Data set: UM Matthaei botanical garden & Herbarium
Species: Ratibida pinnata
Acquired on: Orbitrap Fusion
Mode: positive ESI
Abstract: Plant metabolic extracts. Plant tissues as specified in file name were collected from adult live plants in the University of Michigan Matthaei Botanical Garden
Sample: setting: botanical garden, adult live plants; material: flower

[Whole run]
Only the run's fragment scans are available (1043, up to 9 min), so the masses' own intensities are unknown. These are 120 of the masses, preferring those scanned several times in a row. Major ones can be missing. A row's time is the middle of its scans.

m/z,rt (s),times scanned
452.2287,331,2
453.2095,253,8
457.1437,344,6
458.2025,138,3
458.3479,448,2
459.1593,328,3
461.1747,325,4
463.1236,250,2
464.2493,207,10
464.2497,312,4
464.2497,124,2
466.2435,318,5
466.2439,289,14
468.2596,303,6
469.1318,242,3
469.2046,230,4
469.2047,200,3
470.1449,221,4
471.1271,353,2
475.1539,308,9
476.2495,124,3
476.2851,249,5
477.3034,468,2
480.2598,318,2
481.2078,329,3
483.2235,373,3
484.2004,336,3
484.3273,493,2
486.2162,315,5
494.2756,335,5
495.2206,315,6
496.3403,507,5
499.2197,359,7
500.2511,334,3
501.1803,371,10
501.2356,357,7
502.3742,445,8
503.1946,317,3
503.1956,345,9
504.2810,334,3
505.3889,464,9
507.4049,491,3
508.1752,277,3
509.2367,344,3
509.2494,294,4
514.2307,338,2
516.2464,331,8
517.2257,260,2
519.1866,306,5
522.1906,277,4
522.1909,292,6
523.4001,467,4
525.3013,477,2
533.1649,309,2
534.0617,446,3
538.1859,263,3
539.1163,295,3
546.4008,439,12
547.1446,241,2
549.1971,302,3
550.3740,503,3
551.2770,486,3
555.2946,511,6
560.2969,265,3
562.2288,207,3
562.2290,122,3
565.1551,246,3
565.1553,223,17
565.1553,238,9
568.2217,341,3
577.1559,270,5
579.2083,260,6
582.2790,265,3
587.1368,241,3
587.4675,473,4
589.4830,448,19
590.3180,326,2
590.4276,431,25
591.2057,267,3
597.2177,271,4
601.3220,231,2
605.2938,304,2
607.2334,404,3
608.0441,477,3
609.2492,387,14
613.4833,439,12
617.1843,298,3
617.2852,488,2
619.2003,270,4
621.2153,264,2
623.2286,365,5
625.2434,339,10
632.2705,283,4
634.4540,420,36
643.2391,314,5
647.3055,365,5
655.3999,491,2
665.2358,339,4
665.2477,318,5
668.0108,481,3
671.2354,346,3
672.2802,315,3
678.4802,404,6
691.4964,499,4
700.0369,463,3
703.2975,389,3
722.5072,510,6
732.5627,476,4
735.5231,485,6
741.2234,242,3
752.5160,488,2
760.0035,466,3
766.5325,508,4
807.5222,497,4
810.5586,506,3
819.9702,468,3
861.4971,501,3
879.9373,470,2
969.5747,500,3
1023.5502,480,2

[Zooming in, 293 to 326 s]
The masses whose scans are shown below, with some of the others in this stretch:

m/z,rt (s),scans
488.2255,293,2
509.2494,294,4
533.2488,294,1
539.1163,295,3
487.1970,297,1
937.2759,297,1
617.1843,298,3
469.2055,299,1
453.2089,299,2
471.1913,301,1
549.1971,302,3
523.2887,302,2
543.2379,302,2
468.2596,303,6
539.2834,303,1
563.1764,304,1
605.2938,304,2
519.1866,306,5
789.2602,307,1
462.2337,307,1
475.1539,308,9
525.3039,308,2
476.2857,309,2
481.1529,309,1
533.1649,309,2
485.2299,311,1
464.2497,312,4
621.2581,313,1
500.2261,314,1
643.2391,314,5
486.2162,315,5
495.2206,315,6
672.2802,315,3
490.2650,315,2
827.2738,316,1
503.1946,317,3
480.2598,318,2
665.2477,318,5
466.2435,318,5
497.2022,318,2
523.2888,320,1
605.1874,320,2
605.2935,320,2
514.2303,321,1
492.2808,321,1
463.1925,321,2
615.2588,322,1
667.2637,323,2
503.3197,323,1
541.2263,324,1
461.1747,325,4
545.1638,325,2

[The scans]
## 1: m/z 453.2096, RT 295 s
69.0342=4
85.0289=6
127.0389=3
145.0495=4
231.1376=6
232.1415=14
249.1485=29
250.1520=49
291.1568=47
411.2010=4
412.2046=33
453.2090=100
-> Best ion formula, uncertain: C21H34NaO9+.

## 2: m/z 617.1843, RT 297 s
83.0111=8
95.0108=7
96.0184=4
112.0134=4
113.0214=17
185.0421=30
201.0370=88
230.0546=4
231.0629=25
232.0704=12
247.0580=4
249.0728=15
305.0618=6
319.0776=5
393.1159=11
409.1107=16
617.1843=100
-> Ion C28H34NaO14+, likely [M+Na]+ of C28H34O14; structure open.
Peaks: 83.0111 = C2H4NaO2+; 95.0108 = C3H4NaO2+; 113.0214 = C3H6NaO3+; 185.0421 = C6H10NaO5+; 201.0370 = C6H10NaO6+; 231.0629 = C11H12NaO4+; 232.0704 = C11H13NaO4+•; 247.0580 = C11H12NaO5+; 249.0728 = C11H14NaO5+; 319.0776 = C14H16NaO7+; 393.1159 = C17H22NaO9+; 409.1107 = C17H22NaO10+; 617.1843 = C28H34NaO14+ precursor

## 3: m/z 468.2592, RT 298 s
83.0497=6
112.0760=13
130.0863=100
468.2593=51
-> Best ion formula, uncertain: C24H38NO8+.
Peaks: 83.0497 = C5H7O+; 112.0760 = C6H10NO+; 130.0863 = C6H12NO2+; 468.2593 = C24H38NO8+ precursor

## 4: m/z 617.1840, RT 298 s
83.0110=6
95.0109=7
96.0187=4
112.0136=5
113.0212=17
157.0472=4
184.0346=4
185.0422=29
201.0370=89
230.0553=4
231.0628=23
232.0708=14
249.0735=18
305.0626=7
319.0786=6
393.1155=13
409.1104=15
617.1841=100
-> Ion C28H34NaO14+, likely [M+Na]+ of C28H34O14; structure open.
Peaks: 83.0110 = C2H4NaO2+; 95.0109 = C3H4NaO2+; 113.0212 = C3H6NaO3+; 157.0472 = C5H10NaO4+; 185.0422 = C6H10NaO5+; 201.0370 = C6H10NaO6+; 231.0628 = C11H12NaO4+; 232.0708 = C11H13NaO4+•; 249.0735 = C11H14NaO5+; 305.0626 = C13H14NaO7+; 319.0786 = C14H16NaO7+; 393.1155 = C17H22NaO9+; 409.1104 = C17H22NaO10+; 617.1841 = C28H34NaO14+ precursor

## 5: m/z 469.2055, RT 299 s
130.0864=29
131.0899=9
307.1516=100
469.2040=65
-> Best ion formula, uncertain: C21H34NaO10+. A better scan would help confirm this.
Peaks: 307.1516 = C15H24NaO5+ (loss of C6H10O5); 469.2040 = C21H34NaO10+ precursor
Structure candidates for C21H34O10 [M+Na]+, most likely first: C=C1C(OC2OC(COC3OCC(O)C(O)C3O)C(O)C(O)C2O)CC2CC1C2(C)C, p=0.10; something else, p=0.90

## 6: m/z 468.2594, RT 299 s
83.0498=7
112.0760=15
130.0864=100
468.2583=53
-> Best ion formula, uncertain: C24H38NO8+.
Peaks: 83.0498 = C5H7O+; 112.0760 = C6H10NO+; 130.0864 = C6H12NO2+; 468.2583 = C24H38NO8+ precursor

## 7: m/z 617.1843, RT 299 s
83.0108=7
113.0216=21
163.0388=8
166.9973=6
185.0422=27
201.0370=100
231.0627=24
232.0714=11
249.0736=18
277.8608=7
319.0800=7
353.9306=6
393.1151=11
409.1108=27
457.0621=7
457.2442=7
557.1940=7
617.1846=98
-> Ion C28H34NaO14+, likely [M+Na]+ of C28H34O14; structure open.
Peaks: 83.0108 = C2H4NaO2+; 113.0216 = C3H6NaO3+; 163.0388 = C9H7O3+; 185.0422 = C6H10NaO5+; 201.0370 = C6H10NaO6+; 231.0627 = C11H12NaO4+; 232.0714 = C11H13NaO4+•; 249.0736 = C11H14NaO5+; 393.1151 = C17H22NaO9+; 409.1108 = C17H22NaO10+; 457.0621 = C18H17O14+ (loss of C10H17Na); 617.1846 = C28H34NaO14+ precursor

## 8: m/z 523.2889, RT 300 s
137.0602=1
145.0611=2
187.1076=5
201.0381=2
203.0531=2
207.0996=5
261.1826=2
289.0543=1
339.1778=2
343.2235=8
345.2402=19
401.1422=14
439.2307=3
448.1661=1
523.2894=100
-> Ion C26H44NaO9+, likely [M+Na]+ of C26H44O9; structure open.
Peaks: 137.0602 = C8H9O2+; 201.0381 = C6H10NaO6+; 203.0531 = C6H12NaO6+; 207.0996 = C10H16NaO3+; 261.1826 = C15H26NaO2+; 339.1778 = C16H28NaO6+ (loss of C10H16O3); 343.2235 = C20H32NaO3+ (loss of C6H12O6); 345.2402 = C20H34NaO3+ (loss of C6H10O6); 439.2307 = C21H36NaO8+ (loss of C5H8O); 523.2894 = C26H44NaO9+ precursor

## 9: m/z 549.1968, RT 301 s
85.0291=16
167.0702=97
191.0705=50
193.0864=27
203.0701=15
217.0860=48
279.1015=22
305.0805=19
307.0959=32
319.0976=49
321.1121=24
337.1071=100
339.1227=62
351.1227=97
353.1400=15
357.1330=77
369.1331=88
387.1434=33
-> Tentatively COc1cc(C2Oc3c(OC)cc(C=CC=O)cc3C2COC2OC(CO)C(O)C(O)C2O)cc(OC)c1O or a related isomer (C27H32O12, [M+H]+). Likely class: 2-arylbenzofuran flavonoids.
Peaks: 85.0291 = C4H5O2+; 167.0702 = C9H11O3+; 191.0705 = C11H11O3+; 193.0864 = C11H13O3+; 203.0701 = C12H11O3+; 217.0860 = C13H13O3+; 279.1015 = C18H15O3+; 307.0959 = C19H15O4+; 321.1121 = C20H17O4+; 337.1071 = C20H17O5+; 339.1227 = C20H19O5+; 351.1227 = C21H19O5+ (loss of C6H14O7); 353.1400 = C21H21O5+ (loss of C6H12O7); 357.1330 = C20H21O6+ (loss of C7H12O6); 369.1331 = C21H21O6+ (loss of C6H12O6); 387.1434 = C21H23O7+ (loss of C6H10O5)
Structure candidates for C27H32O12 [M+H]+, most likely first: COc1cc(C2Oc3c(OC)cc(C=CC=O)cc3C2COC2OC(CO)C(O)C(O)C2O)cc(OC)c1O, p=0.29; something else, p=0.71

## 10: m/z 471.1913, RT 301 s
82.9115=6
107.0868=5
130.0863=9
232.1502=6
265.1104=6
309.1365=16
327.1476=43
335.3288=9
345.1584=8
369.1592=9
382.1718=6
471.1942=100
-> Best ion formula, uncertain: C28H27N2O5+. This ion alone may not settle the call.
Peaks: 130.0863 = C6H12NO2+; 265.1104 = C17H15NO2+•; 309.1365 = C19H19NO3+•; 327.1476 = C19H21NO4+•; 345.1584 = C22H21N2O2+ (loss of C6H6O3); 369.1592 = C24H21N2O2+ (loss of C4H6O3); 471.1942 = C28H27N2O5+ precursor

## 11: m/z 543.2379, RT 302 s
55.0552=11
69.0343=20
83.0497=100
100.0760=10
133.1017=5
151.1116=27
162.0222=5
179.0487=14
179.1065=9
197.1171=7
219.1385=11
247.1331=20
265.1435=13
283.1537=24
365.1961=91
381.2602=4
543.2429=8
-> Best ion formula, uncertain: C24H40NaO12+. A better scan would help confirm this.
Peaks: 55.0552 = C4H7+; 69.0343 = C4H5O+; 83.0497 = C5H7O+; 133.1017 = C10H13+; 151.1116 = C10H15O+; 179.0487 = C13H7O+; 179.1065 = C11H15O2+; 197.1171 = C11H17O3+; 219.1385 = C14H19O2+; 247.1331 = C15H19O3+; 265.1435 = C15H21O4+; 283.1537 = C15H23O5+; 365.1961 = C20H29O6+; 381.2602 = C20H38NaO5+ (loss of C4H2O7); 543.2429 = C24H40NaO12+ precursor

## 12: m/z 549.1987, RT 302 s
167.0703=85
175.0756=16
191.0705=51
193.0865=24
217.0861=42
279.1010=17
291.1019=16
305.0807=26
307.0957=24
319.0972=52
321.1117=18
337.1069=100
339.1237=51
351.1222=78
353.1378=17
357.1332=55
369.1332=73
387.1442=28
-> Tentatively COc1cc(C2Oc3c(OC)cc(C=CC=O)cc3C2COC2OC(CO)C(O)C(O)C2O)cc(OC)c1O or a related isomer (C27H32O12, [M+H]+). Likely class: 2-arylbenzofuran flavonoids.
Peaks: 167.0703 = C9H11O3+; 175.0756 = C11H11O2+; 191.0705 = C11H11O3+; 193.0865 = C11H13O3+; 217.0861 = C13H13O3+; 279.1010 = C18H15O3+; 291.1019 = C19H15O3+; 307.0957 = C19H15O4+; 321.1117 = C20H17O4+; 337.1069 = C20H17O5+; 339.1237 = C20H19O5+; 351.1222 = C21H19O5+ (loss of C6H14O7); 353.1378 = C21H21O5+ (loss of C6H12O7); 357.1332 = C20H21O6+ (loss of C7H12O6); 369.1332 = C21H21O6+ (loss of C6H12O6); 387.1442 = C21H23O7+ (loss of C6H10O5)
Structure candidates for C27H32O12 [M+H]+, most likely first: COc1cc(C2Oc3c(OC)cc(C=CC=O)cc3C2COC2OC(CO)C(O)C(O)C2O)cc(OC)c1O, p=0.29; something else, p=0.71

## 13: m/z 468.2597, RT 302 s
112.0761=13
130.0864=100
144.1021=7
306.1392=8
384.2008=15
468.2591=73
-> Best ion formula, uncertain: C24H38NO8+.
Peaks: 112.0761 = C6H10NO+; 130.0864 = C6H12NO2+; 144.1021 = C7H14NO2+; 384.2008 = C19H30NO7+ (loss of C5H8O); 468.2591 = C24H38NO8+ precursor

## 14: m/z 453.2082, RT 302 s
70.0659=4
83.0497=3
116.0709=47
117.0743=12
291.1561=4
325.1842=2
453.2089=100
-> Best ion formula, uncertain: C21H34NaO9+. A better scan would help confirm this.

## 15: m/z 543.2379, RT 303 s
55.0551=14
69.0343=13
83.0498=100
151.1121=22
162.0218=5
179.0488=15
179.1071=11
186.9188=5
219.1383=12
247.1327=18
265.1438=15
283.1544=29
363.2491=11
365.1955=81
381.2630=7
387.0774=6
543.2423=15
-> Best ion formula, uncertain: C24H40NaO12+. A better scan would help confirm this.
Peaks: 55.0551 = C4H7+; 69.0343 = C4H5O+; 83.0498 = C5H7O+; 151.1121 = C10H15O+; 179.0488 = C13H7O+; 179.1071 = C11H15O2+; 219.1383 = C14H19O2+; 247.1327 = C15H19O3+; 265.1438 = C15H21O4+; 283.1544 = C15H23O5+; 363.2491 = C20H36NaO4+ (loss of C4H4O8); 543.2423 = C24H40NaO12+ precursor

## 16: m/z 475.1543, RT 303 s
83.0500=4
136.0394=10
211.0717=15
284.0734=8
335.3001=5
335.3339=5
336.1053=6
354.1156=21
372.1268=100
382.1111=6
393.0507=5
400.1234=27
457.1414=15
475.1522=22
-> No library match. Tentative formulas, best first: C23H27N2O7S+ 0.24. Neutral losses: C2H5NO2 to 400.1234.

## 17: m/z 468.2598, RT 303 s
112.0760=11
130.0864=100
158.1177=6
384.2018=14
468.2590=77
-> Best ion formula, uncertain: C24H38NO8+.
Peaks: 112.0760 = C6H10NO+; 130.0864 = C6H12NO2+; 158.1177 = C8H16NO2+; 384.2018 = C19H30NO7+ (loss of C5H8O); 468.2590 = C24H38NO8+ precursor

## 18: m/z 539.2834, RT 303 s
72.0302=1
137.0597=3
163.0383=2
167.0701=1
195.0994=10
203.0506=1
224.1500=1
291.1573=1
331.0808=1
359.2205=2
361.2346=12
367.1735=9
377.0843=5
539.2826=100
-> Ion C26H44NaO10+, likely [M+Na]+ of C26H44O10; structure open.
Peaks: 137.0597 = C8H9O2+; 163.0383 = C9H7O3+; 167.0701 = C9H11O3+; 195.0994 = C9H16NaO3+; 291.1573 = C15H24NaO4+; 359.2205 = C20H32NaO4+ (loss of C6H12O6); 361.2346 = C20H34NaO4+ (loss of C6H10O6); 367.1735 = C17H28NaO7+ (loss of C9H16O3); 539.2826 = C26H44NaO10+ precursor

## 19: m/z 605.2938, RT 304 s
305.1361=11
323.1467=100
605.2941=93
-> Ion C30H46NaO11+, likely [M+Na]+ of C30H46O11; structure open.
Peaks: 305.1361 = C15H22NaO5+; 323.1467 = C15H24NaO6+; 605.2941 = C30H46NaO11+ precursor
Structure candidates for C30H46O11 [M+Na]+, most likely first: C=CCOCC1OC(COCC=C)(OC2OC(COCC=C)C(OCC=C)C(O)C2OCC=C)C(OCC=C)C1O, p=0.08; C=CCOCC1OC(OC2(COCC=C)OC(COCC=C)C(O)C2OCC=C)C(OCC=C)C(OCC=C)C1O, p=0.07; C=CCOCC1OC(OC2(COCC=C)OC(COCC=C)C(OCC=C)C2O)C(O)C(OCC=C)C1OCC=C, p=0.06; C=CCOCC1OC(OC2(COCC=C)OC(COCC=C)C(OCC=C)C2O)C(OCC=C)C(O)C1OCC=C, p=0.05; C=CCOCC1OC(COCC=C)(OC2OC(COCC=C)C(OCC=C)C(OCC=C)C2O)C(OCC=C)C1O, p=0.04; something else, p=0.70

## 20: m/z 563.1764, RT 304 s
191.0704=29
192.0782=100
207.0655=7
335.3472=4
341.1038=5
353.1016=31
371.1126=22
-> Ion C27H31O13+, likely [M+H]+ of C27H30O13; structure open.
Peaks: 191.0704 = C11H11O3+; 192.0782 = C11H12O3+•; 207.0655 = C11H11O4+; 341.1038 = C19H17O6+; 353.1016 = C20H17O6+; 371.1126 = C20H19O7+ (loss of C7H12O6)

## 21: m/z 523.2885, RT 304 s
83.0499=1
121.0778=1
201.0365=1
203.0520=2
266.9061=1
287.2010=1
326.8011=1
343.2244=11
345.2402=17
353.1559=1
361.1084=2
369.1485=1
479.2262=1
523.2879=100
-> Ion C26H44NaO9+, likely [M+Na]+ of C26H44O9; structure open.
Peaks: 83.0499 = C5H7O+; 201.0365 = C6H10NaO6+; 203.0520 = C6H12NaO6+; 287.2010 = C19H27O2+; 343.2244 = C20H32NaO3+ (loss of C6H12O6); 345.2402 = C20H34NaO3+ (loss of C6H10O6); 353.1559 = C16H26NaO7+ (loss of C10H18O2); 479.2262 = C23H36NaO9+ (loss of C3H8); 523.2879 = C26H44NaO9+ precursor

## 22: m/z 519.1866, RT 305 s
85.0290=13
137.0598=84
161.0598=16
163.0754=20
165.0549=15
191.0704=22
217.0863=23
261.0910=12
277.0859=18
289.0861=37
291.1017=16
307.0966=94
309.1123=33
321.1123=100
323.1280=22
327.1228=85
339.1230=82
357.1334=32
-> Composition C26H31O11+; not identified further.
Peaks: 85.0290 = C4H5O2+; 137.0598 = C8H9O2+; 161.0598 = C10H9O2+; 163.0754 = C10H11O2+; 165.0549 = C9H9O3+; 191.0704 = C11H11O3+; 217.0863 = C13H13O3+; 261.0910 = C18H13O2+; 277.0859 = C18H13O3+; 291.1017 = C19H15O3+; 307.0966 = C19H15O4+; 309.1123 = C19H17O4+; 321.1123 = C20H17O4+ (loss of C6H14O7); 323.1280 = C20H19O4+ (loss of C6H12O7); 327.1228 = C19H19O5+ (loss of C7H12O6); 339.1230 = C20H19O5+ (loss of C6H12O6); 357.1334 = C20H21O6+ (loss of C6H10O5)

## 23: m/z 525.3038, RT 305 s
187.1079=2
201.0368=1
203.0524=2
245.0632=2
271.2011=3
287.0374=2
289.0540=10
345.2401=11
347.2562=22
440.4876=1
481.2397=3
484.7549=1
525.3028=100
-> Ion C26H46NaO9+, likely [M+Na]+ of C26H46O9; structure open.
Peaks: 201.0368 = C6H10NaO6+; 203.0524 = C6H12NaO6+; 245.0632 = C8H14NaO7+; 287.0374 = C9H12NaO9+; 289.0540 = C9H14NaO9+; 345.2401 = C20H34NaO3+ (loss of C6H12O6); 347.2562 = C20H36NaO3+ (loss of C6H10O6); 481.2397 = C23H38NaO9+ (loss of C3H8); 525.3028 = C26H46NaO9+ precursor

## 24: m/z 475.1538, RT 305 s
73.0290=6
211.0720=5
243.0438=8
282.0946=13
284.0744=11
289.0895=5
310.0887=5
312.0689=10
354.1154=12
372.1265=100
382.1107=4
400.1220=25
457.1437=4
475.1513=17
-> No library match. Tentative formulas, best first: C23H27N2O7S+ 0.46. Neutral losses: C2H5NO2 to 400.1220. Small ions: 73.0290 C3H5O2+.

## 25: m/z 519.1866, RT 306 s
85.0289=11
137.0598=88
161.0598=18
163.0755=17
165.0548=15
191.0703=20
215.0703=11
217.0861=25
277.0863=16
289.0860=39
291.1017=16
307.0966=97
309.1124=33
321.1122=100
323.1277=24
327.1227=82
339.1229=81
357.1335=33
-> Composition C26H31O11+; not identified further.
Peaks: 85.0289 = C4H5O2+; 137.0598 = C8H9O2+; 161.0598 = C10H9O2+; 163.0755 = C10H11O2+; 165.0548 = C9H9O3+; 191.0703 = C11H11O3+; 215.0703 = C13H11O3+; 217.0861 = C13H13O3+; 277.0863 = C18H13O3+; 291.1017 = C19H15O3+; 307.0966 = C19H15O4+; 309.1124 = C19H17O4+; 321.1122 = C20H17O4+ (loss of C6H14O7); 323.1277 = C20H19O4+ (loss of C6H12O7); 327.1227 = C19H19O5+ (loss of C7H12O6); 339.1229 = C20H19O5+ (loss of C6H12O6); 357.1335 = C20H21O6+ (loss of C6H10O5)

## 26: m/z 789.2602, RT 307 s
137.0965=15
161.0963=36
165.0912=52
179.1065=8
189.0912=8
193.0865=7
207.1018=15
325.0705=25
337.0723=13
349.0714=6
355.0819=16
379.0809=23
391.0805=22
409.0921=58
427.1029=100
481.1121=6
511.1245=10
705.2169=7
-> Best ion formula, uncertain: C38H45O18+.
Peaks: 137.0965 = C9H13O+; 161.0963 = C11H13O+; 165.0912 = C10H13O2+; 179.1065 = C11H15O2+; 189.0912 = C12H13O2+; 193.0865 = C11H13O3+; 207.1018 = C12H15O3+; 325.0705 = C18H13O6+; 337.0723 = C19H13O6+; 349.0714 = C20H13O6+; 355.0819 = C19H15O7+; 379.0809 = C21H15O7+; 391.0805 = C22H15O7+; 409.0921 = C22H17O8+; 427.1029 = C22H19O9+; 481.1121 = C25H21O10+; 511.1245 = C26H23O11+; 705.2169 = C37H37O14+

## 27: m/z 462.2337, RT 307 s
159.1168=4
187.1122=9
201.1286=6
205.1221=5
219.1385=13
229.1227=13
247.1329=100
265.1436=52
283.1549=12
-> Level 3: related to the [M+NH4]+ ion of Atractyloside A, CC(C)(OC1OC(CO)C(O)C(O)C1O)C1CCC(O)(CO)C2CC(=O)C(C)(O)C2C1, with -H4 (-4.0313 Da). That gives C21H32O10 ([M+NH4]+). The formula is firmer than the structure.
Peaks: 159.1168 = C12H15+; 187.1122 = C13H15O+; 201.1286 = C14H17O+; 219.1385 = C14H19O2+; 229.1227 = C15H17O2+; 247.1329 = C15H19O3+; 265.1436 = C15H21O4+ (loss of C6H15NO6)

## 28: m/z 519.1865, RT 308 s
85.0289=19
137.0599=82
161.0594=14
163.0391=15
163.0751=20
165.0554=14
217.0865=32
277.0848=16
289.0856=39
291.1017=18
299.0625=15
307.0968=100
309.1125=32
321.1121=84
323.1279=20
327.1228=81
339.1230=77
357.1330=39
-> Composition C26H31O11+; not identified further.
Peaks: 85.0289 = C4H5O2+; 137.0599 = C8H9O2+; 161.0594 = C10H9O2+; 163.0391 = C9H7O3+; 163.0751 = C10H11O2+; 165.0554 = C9H9O3+; 217.0865 = C13H13O3+; 277.0848 = C18H13O3+; 291.1017 = C19H15O3+; 299.0625 = C9H15O11+; 307.0968 = C19H15O4+; 309.1125 = C19H17O4+; 321.1121 = C20H17O4+ (loss of C6H14O7); 323.1279 = C20H19O4+ (loss of C6H12O7); 327.1228 = C19H19O5+ (loss of C7H12O6); 339.1230 = C20H19O5+ (loss of C6H12O6); 357.1330 = C20H21O6+ (loss of C6H10O5)

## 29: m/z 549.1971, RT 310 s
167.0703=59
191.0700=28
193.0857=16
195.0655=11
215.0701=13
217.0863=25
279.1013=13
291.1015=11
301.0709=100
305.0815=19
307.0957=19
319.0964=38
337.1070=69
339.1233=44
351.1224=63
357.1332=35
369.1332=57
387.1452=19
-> Tentatively COc1cc(C2Oc3c(OC)cc(C=CC=O)cc3C2COC2OC(CO)C(O)C(O)C2O)cc(OC)c1O or a related isomer (C27H32O12, [M+H]+). Likely class: 2-arylbenzofuran flavonoids.
Peaks: 167.0703 = C9H11O3+; 191.0700 = C11H11O3+; 193.0857 = C11H13O3+; 195.0655 = C10H11O4+; 215.0701 = C13H11O3+; 217.0863 = C13H13O3+; 279.1013 = C18H15O3+; 291.1015 = C19H15O3+; 301.0709 = C16H13O6+; 307.0957 = C19H15O4+; 337.1070 = C20H17O5+; 339.1233 = C20H19O5+; 351.1224 = C21H19O5+ (loss of C6H14O7); 357.1332 = C20H21O6+ (loss of C7H12O6); 369.1332 = C21H21O6+ (loss of C6H12O6); 387.1452 = C21H23O7+ (loss of C6H10O5)
Structure candidates for C27H32O12 [M+H]+, most likely first: COc1cc(C2Oc3c(OC)cc(C=CC=O)cc3C2COC2OC(CO)C(O)C(O)C2O)cc(OC)c1O, p=0.29; something else, p=0.71

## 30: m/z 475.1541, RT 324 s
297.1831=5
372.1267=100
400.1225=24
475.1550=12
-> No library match. Tentative formulas, best first: C23H27N2O7S+ 0.16. Neutral losses: C2H5NO2 to 400.1225.

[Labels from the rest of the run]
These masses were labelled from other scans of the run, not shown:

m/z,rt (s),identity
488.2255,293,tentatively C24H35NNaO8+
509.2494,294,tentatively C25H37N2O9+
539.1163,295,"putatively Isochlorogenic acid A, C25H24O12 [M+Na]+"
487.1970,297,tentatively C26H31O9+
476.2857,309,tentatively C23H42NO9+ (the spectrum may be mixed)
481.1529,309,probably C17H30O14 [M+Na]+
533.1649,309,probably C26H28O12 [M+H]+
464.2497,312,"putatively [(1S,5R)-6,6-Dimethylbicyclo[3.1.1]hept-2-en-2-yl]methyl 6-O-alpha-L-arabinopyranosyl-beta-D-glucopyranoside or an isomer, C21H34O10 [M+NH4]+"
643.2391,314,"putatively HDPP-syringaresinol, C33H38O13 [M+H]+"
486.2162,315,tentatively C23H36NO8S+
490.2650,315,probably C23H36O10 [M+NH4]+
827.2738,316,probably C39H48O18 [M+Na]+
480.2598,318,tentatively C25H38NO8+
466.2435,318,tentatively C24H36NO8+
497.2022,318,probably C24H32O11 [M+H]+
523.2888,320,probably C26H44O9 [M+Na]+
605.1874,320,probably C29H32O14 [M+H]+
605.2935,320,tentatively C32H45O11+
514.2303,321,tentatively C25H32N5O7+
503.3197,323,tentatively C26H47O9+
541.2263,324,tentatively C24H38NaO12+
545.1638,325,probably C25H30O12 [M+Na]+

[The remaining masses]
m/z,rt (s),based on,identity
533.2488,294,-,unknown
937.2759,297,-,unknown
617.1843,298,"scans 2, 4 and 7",probably C28H34O14 [M+Na]+
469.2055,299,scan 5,tentatively C21H34NaO10+
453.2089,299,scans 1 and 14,tentatively C21H34NaO9+
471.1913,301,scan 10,tentatively C28H27N2O5+
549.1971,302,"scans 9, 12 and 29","tentatively COc1cc(C2Oc3c(OC)cc(C=CC=O)cc3C2COC2OC(CO)C(O)C(O)C2O)cc(OC)c1O or an isomer, C27H32O12 [M+H]+"
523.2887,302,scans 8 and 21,probably C26H44O9 [M+Na]+
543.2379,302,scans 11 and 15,tentatively C24H40NaO12+
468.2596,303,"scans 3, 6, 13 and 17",tentatively C24H38NO8+
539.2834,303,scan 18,probably C26H44O10 [M+Na]+
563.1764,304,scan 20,probably C27H30O13 [M+H]+
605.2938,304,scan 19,probably C30H46O11 [M+Na]+
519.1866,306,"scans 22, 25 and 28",C26H31O11+
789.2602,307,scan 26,tentatively C38H45O18+
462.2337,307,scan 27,probably C21H32O10 [M+NH4]+
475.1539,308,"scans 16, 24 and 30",unknown
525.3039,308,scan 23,probably C26H46O9 [M+Na]+
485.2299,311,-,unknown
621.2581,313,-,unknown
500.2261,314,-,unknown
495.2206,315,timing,probably [M+Na]+ of the molecule that gives 490.2650 (C23H36O10)
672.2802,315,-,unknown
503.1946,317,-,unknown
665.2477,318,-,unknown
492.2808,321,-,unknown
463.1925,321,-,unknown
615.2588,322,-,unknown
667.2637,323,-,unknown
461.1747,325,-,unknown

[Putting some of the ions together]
- At 315 s, 2 masses probably come from one molecule, C23H36O10: 490.2650 [M+NH4]+ and 495.2206 [M+Na]+.